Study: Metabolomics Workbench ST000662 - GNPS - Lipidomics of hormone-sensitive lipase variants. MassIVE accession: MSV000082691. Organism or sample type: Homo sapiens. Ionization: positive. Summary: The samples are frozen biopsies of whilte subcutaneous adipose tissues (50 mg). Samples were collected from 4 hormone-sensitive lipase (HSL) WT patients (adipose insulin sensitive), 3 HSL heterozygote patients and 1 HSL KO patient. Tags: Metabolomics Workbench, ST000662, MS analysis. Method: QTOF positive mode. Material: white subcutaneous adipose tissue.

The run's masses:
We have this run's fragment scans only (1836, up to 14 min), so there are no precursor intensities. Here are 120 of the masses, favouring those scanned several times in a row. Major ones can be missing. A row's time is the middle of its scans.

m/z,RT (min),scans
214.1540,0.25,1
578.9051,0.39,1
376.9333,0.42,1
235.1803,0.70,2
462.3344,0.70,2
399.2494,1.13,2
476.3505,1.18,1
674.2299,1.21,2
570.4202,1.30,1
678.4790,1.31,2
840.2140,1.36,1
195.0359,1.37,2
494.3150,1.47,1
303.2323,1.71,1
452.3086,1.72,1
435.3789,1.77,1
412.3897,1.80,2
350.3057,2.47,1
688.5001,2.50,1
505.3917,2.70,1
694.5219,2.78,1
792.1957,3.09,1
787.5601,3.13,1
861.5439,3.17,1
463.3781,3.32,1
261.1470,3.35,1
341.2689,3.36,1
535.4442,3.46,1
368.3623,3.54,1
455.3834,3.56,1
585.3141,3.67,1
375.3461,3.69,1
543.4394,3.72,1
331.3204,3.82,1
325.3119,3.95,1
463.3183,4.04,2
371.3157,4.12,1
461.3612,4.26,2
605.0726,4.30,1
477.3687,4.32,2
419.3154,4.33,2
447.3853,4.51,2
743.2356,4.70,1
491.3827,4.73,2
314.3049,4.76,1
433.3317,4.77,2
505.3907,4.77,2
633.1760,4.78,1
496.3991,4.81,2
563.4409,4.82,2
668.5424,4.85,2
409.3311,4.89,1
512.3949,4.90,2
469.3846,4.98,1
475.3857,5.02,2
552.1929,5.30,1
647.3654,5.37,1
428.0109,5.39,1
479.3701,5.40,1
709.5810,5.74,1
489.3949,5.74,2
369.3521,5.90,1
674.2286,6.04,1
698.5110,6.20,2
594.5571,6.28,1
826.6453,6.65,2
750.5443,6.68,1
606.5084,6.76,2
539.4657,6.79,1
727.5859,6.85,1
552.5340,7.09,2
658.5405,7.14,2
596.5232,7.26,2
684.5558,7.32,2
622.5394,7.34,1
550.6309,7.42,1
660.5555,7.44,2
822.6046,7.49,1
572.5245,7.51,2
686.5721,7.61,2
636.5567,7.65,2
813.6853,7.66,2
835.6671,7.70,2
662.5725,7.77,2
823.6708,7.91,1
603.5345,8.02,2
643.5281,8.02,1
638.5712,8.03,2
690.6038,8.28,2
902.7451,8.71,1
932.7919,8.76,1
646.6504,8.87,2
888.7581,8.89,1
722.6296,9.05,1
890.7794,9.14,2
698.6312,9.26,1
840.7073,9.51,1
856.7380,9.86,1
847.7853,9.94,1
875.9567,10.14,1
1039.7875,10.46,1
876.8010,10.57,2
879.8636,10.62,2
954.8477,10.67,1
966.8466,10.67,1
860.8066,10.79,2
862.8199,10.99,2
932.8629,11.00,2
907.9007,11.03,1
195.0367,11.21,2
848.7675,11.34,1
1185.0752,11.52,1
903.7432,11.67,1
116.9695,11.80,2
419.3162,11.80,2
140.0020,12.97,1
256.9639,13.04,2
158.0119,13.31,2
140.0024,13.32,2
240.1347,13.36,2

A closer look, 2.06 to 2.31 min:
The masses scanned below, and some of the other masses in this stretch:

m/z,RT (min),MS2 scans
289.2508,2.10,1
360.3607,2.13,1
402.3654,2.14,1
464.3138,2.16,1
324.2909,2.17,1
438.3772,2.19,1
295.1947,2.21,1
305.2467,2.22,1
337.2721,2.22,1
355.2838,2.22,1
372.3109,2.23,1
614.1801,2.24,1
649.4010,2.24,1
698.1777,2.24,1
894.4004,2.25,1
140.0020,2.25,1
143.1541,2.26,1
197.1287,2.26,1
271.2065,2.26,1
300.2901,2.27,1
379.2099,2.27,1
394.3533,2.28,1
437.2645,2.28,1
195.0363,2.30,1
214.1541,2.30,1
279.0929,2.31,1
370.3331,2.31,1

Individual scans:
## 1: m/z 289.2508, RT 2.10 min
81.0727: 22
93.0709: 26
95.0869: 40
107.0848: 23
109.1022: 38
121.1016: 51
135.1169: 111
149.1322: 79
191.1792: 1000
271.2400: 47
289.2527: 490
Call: Composition C20H33O+; not identified further.
Peak formulas, by exact mass: 289.2527: C20H33O+ (precursor); 191.1792: C14H23+ (loss of C6H10O); 149.1322: C11H17+; 135.1169: C10H15+; 121.1016: C9H13+

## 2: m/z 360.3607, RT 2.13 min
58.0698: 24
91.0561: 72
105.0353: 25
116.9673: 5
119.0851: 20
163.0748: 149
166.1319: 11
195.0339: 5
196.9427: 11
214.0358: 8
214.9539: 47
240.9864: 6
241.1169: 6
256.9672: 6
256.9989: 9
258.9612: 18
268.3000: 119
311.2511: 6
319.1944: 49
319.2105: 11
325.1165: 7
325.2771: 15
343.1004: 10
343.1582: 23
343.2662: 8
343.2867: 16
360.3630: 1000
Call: Composition C25H46N+; not identified further.

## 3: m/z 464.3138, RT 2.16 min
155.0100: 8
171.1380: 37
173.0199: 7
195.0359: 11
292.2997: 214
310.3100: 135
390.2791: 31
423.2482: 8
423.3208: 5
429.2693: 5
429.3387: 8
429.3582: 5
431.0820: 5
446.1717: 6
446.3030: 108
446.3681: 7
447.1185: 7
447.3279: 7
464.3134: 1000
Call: Lipid LPE O-18:2 (C23H46NO6P, [M+H]+); chains and positions are not fixed.
Peak formulas, by exact mass: 464.3134: C23H47NO6P+ (precursor); 446.3030: C23H45NO5P+ (loss of H2O); 390.2791: C20H41NO4P+ (loss of C3H6O2); 310.3100: C20H40NO+; 292.2997: C20H38N+; 171.1380: C10H19O2+

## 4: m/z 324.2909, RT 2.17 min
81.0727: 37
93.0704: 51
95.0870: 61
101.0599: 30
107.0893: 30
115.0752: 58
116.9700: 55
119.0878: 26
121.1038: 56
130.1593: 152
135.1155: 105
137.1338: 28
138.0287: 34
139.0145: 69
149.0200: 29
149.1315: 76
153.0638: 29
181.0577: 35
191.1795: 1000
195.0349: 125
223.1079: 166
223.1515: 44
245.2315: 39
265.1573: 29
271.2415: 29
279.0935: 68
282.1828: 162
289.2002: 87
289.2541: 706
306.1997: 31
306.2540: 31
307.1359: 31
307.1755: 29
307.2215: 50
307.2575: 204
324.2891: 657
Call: Ion formula probably C20H38NO2+.
Peak formulas, by exact mass: 324.2891: C20H38NO2+ (precursor); 289.2541: C20H33O+ (loss of H2O + NH3); 191.1795: C14H23+; 130.1593: C8H20N+; 115.0752: C6H11O2+; 93.0704: C7H9+

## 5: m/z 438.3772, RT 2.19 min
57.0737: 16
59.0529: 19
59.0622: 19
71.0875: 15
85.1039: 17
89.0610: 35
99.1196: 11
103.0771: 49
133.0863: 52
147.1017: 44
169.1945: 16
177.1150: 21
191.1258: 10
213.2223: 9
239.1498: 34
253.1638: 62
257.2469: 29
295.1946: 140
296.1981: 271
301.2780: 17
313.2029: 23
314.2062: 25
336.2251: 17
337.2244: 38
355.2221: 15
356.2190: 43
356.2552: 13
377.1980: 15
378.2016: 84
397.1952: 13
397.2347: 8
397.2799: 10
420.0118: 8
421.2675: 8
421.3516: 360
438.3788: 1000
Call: Composition C23H52NO6+; not identified further. A better scan would help confirm this.

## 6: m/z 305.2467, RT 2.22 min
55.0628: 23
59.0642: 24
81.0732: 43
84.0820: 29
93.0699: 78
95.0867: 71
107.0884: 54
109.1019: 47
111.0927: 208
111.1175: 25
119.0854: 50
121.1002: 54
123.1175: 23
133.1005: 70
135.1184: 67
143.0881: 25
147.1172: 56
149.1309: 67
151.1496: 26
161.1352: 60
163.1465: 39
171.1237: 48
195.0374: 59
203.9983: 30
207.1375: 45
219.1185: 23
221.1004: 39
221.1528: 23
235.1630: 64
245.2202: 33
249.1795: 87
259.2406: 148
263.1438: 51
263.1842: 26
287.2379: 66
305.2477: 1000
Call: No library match. Formula: undetermined. Precursor loses H2O to 287.2379. Small ions: 147.1172 C11H15+, 123.1175 C9H15+, 119.0854 C9H11+, 111.1175 C8H15+, 109.1019 C8H13+, 93.0699 C7H9+.

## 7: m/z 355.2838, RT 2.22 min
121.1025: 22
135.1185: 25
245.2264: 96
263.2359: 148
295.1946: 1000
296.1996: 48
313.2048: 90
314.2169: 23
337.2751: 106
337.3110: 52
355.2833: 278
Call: Composition C21H39O4+; not identified further. A better scan would help confirm this. Some main peaks are unassigned, so the spectrum may be mixed.

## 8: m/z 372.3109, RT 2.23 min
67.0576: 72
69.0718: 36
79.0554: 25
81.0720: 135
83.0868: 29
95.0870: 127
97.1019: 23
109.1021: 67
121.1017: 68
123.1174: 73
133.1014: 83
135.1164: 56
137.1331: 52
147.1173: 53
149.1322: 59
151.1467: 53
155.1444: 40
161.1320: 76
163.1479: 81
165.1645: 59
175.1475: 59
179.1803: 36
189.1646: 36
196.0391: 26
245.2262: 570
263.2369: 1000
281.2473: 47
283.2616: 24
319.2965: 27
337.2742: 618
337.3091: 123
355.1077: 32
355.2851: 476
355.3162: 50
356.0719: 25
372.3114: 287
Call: Composition C21H42NO4+; not identified further.
Peak formulas, by exact mass: 372.3114: C21H42NO4+ (precursor); 355.2851: C21H39O4+ (loss of NH3); 337.2742: C21H37O3+ (loss of H2O + NH3); 281.2473: C18H33O2+ (loss of C3H9NO2); 263.2369: C18H31O+; 245.2262: C18H29+; 165.1645: C12H21+; 163.1479: C12H19+; 161.1320: C12H17+; 149.1322: C11H17+; 147.1173: C11H15+; 137.1331: C10H17+; 135.1164: C10H15+; 133.1014: C10H13+; 123.1174: C9H15+; 121.1017: C9H13+; 109.1021: C8H13+

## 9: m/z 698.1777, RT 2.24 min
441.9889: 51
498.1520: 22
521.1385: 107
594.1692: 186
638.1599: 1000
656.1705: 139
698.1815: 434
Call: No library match. Formula: undetermined. Precursor loses C2H2O to 656.1705, C2H4O2 to 638.1599.

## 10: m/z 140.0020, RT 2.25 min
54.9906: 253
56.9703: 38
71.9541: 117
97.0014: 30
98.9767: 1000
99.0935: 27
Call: Reads as inorganic or metal-containing ion.

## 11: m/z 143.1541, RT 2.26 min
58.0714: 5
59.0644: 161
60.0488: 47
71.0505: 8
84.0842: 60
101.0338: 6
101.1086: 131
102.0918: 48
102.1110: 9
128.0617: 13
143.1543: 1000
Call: Ion formula probably C8H19N2+. The call may need more than this one scan.

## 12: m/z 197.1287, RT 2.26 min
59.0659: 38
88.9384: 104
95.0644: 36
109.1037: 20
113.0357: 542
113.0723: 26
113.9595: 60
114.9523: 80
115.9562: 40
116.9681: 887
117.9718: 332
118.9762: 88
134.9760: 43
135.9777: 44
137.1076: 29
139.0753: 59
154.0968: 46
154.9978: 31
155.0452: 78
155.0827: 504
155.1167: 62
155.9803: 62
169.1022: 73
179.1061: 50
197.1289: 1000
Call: Ion formula probably C10H17N2O2+. The call may need more than this one scan.

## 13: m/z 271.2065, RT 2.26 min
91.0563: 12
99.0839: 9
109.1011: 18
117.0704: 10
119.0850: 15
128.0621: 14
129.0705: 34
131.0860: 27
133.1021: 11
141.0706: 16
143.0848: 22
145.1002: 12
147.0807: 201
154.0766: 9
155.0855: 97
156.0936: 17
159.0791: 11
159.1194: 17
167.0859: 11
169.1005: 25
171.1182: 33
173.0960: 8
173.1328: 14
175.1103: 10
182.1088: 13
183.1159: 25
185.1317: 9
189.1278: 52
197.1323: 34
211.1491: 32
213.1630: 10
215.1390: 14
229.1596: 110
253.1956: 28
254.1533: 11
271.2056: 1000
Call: Composition C19H27O+; not identified further.
Peak formulas, by exact mass: 271.2056: C19H27O+ (precursor); 253.1956: C19H25+ (loss of H2O); 229.1596: C16H21O+ (loss of C3H6); 211.1491: C16H19+ (loss of C3H8O); 197.1323: C15H17+ (loss of C4H10O); 189.1278: C13H17O+ (loss of C6H10); 173.1328: C13H17+ (loss of C6H10O); 173.0960: C12H13O+ (loss of C7H14); 155.0855: C12H11+; 147.0807: C10H11O+; 141.0706: C11H9+; 133.1021: C10H13+; 131.0860: C10H11+; 129.0705: C10H9+; 119.0850: C9H11+; 117.0704: C9H9+; 109.1011: C8H13+
Ranked candidates for C19H26O [M+H]+: CC(C)c1ccc2c(c1)C(=O)CC1C(C)CCCC21C (in silico): 7%; 1,1,4a-trimethyl-7-propan-2-yl-3,4-dihydro-2H-fluoren-9-ol, CC(C)c1ccc2c(c1)C(O)=C1C(C)(C)CCCC12C: 5%; none of these: 88%

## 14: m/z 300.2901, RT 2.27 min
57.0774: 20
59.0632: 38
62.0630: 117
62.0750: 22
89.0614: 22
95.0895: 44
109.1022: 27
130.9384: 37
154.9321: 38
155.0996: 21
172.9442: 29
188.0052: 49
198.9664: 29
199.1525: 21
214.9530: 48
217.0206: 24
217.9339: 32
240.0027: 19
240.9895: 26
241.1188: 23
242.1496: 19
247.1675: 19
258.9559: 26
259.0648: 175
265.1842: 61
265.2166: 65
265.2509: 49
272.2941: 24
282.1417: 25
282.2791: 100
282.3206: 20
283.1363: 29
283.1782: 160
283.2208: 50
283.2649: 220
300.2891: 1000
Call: Composition C18H38NO2+; not identified further.

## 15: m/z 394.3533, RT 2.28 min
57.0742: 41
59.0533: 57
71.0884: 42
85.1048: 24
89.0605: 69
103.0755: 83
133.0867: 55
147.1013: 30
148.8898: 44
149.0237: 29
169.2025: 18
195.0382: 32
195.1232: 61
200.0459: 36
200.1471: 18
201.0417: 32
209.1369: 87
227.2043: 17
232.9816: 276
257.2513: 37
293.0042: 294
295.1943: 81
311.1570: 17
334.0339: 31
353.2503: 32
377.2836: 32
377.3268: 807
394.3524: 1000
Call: [M+NH4]+ of C21H44O5; a weak lead is 1-[2-[2-[2-(2-methoxyethoxy)ethoxy]ethoxy]ethoxy]dodecane, CCCCCCCCCCCCOCCOCCOCCOCCOC or something close to it.
Peak formulas, by exact mass: 394.3524: C21H48NO5+ (precursor); 377.3268: C21H45O5+ (loss of NH3); 195.1232: C8H19O5+; 103.0755: C5H11O2+

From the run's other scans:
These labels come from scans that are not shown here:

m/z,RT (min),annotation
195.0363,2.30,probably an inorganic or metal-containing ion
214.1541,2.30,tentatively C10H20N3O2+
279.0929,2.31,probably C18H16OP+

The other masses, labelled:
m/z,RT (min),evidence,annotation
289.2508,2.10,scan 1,C20H33O+
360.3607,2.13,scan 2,probably C25H46N+
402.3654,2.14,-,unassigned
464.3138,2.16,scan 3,"LPE O-18:2, C23H46NO6P [M+H]+"
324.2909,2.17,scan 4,tentatively C20H38NO2+
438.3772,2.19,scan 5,probably C23H52NO6+
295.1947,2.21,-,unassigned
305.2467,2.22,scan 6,unassigned
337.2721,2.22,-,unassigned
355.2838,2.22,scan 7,probably C21H39O4+ (the spectrum may be mixed)
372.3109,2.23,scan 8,C21H42NO4+
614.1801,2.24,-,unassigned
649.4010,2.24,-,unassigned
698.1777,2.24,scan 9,unassigned
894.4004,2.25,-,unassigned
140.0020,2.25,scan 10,probably an inorganic or metal-containing ion
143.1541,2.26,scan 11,tentatively C8H19N2+
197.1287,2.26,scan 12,tentatively C10H17N2O2+
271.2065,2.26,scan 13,C19H27O+
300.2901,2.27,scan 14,probably C18H38NO2+
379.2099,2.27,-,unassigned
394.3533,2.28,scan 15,"tentatively 1-[2-[2-[2-(2-methoxyethoxy)ethoxy]ethoxy]ethoxy]dodecane or an isomer, C21H44O5 [M+NH4]+, usually a lab contaminant"
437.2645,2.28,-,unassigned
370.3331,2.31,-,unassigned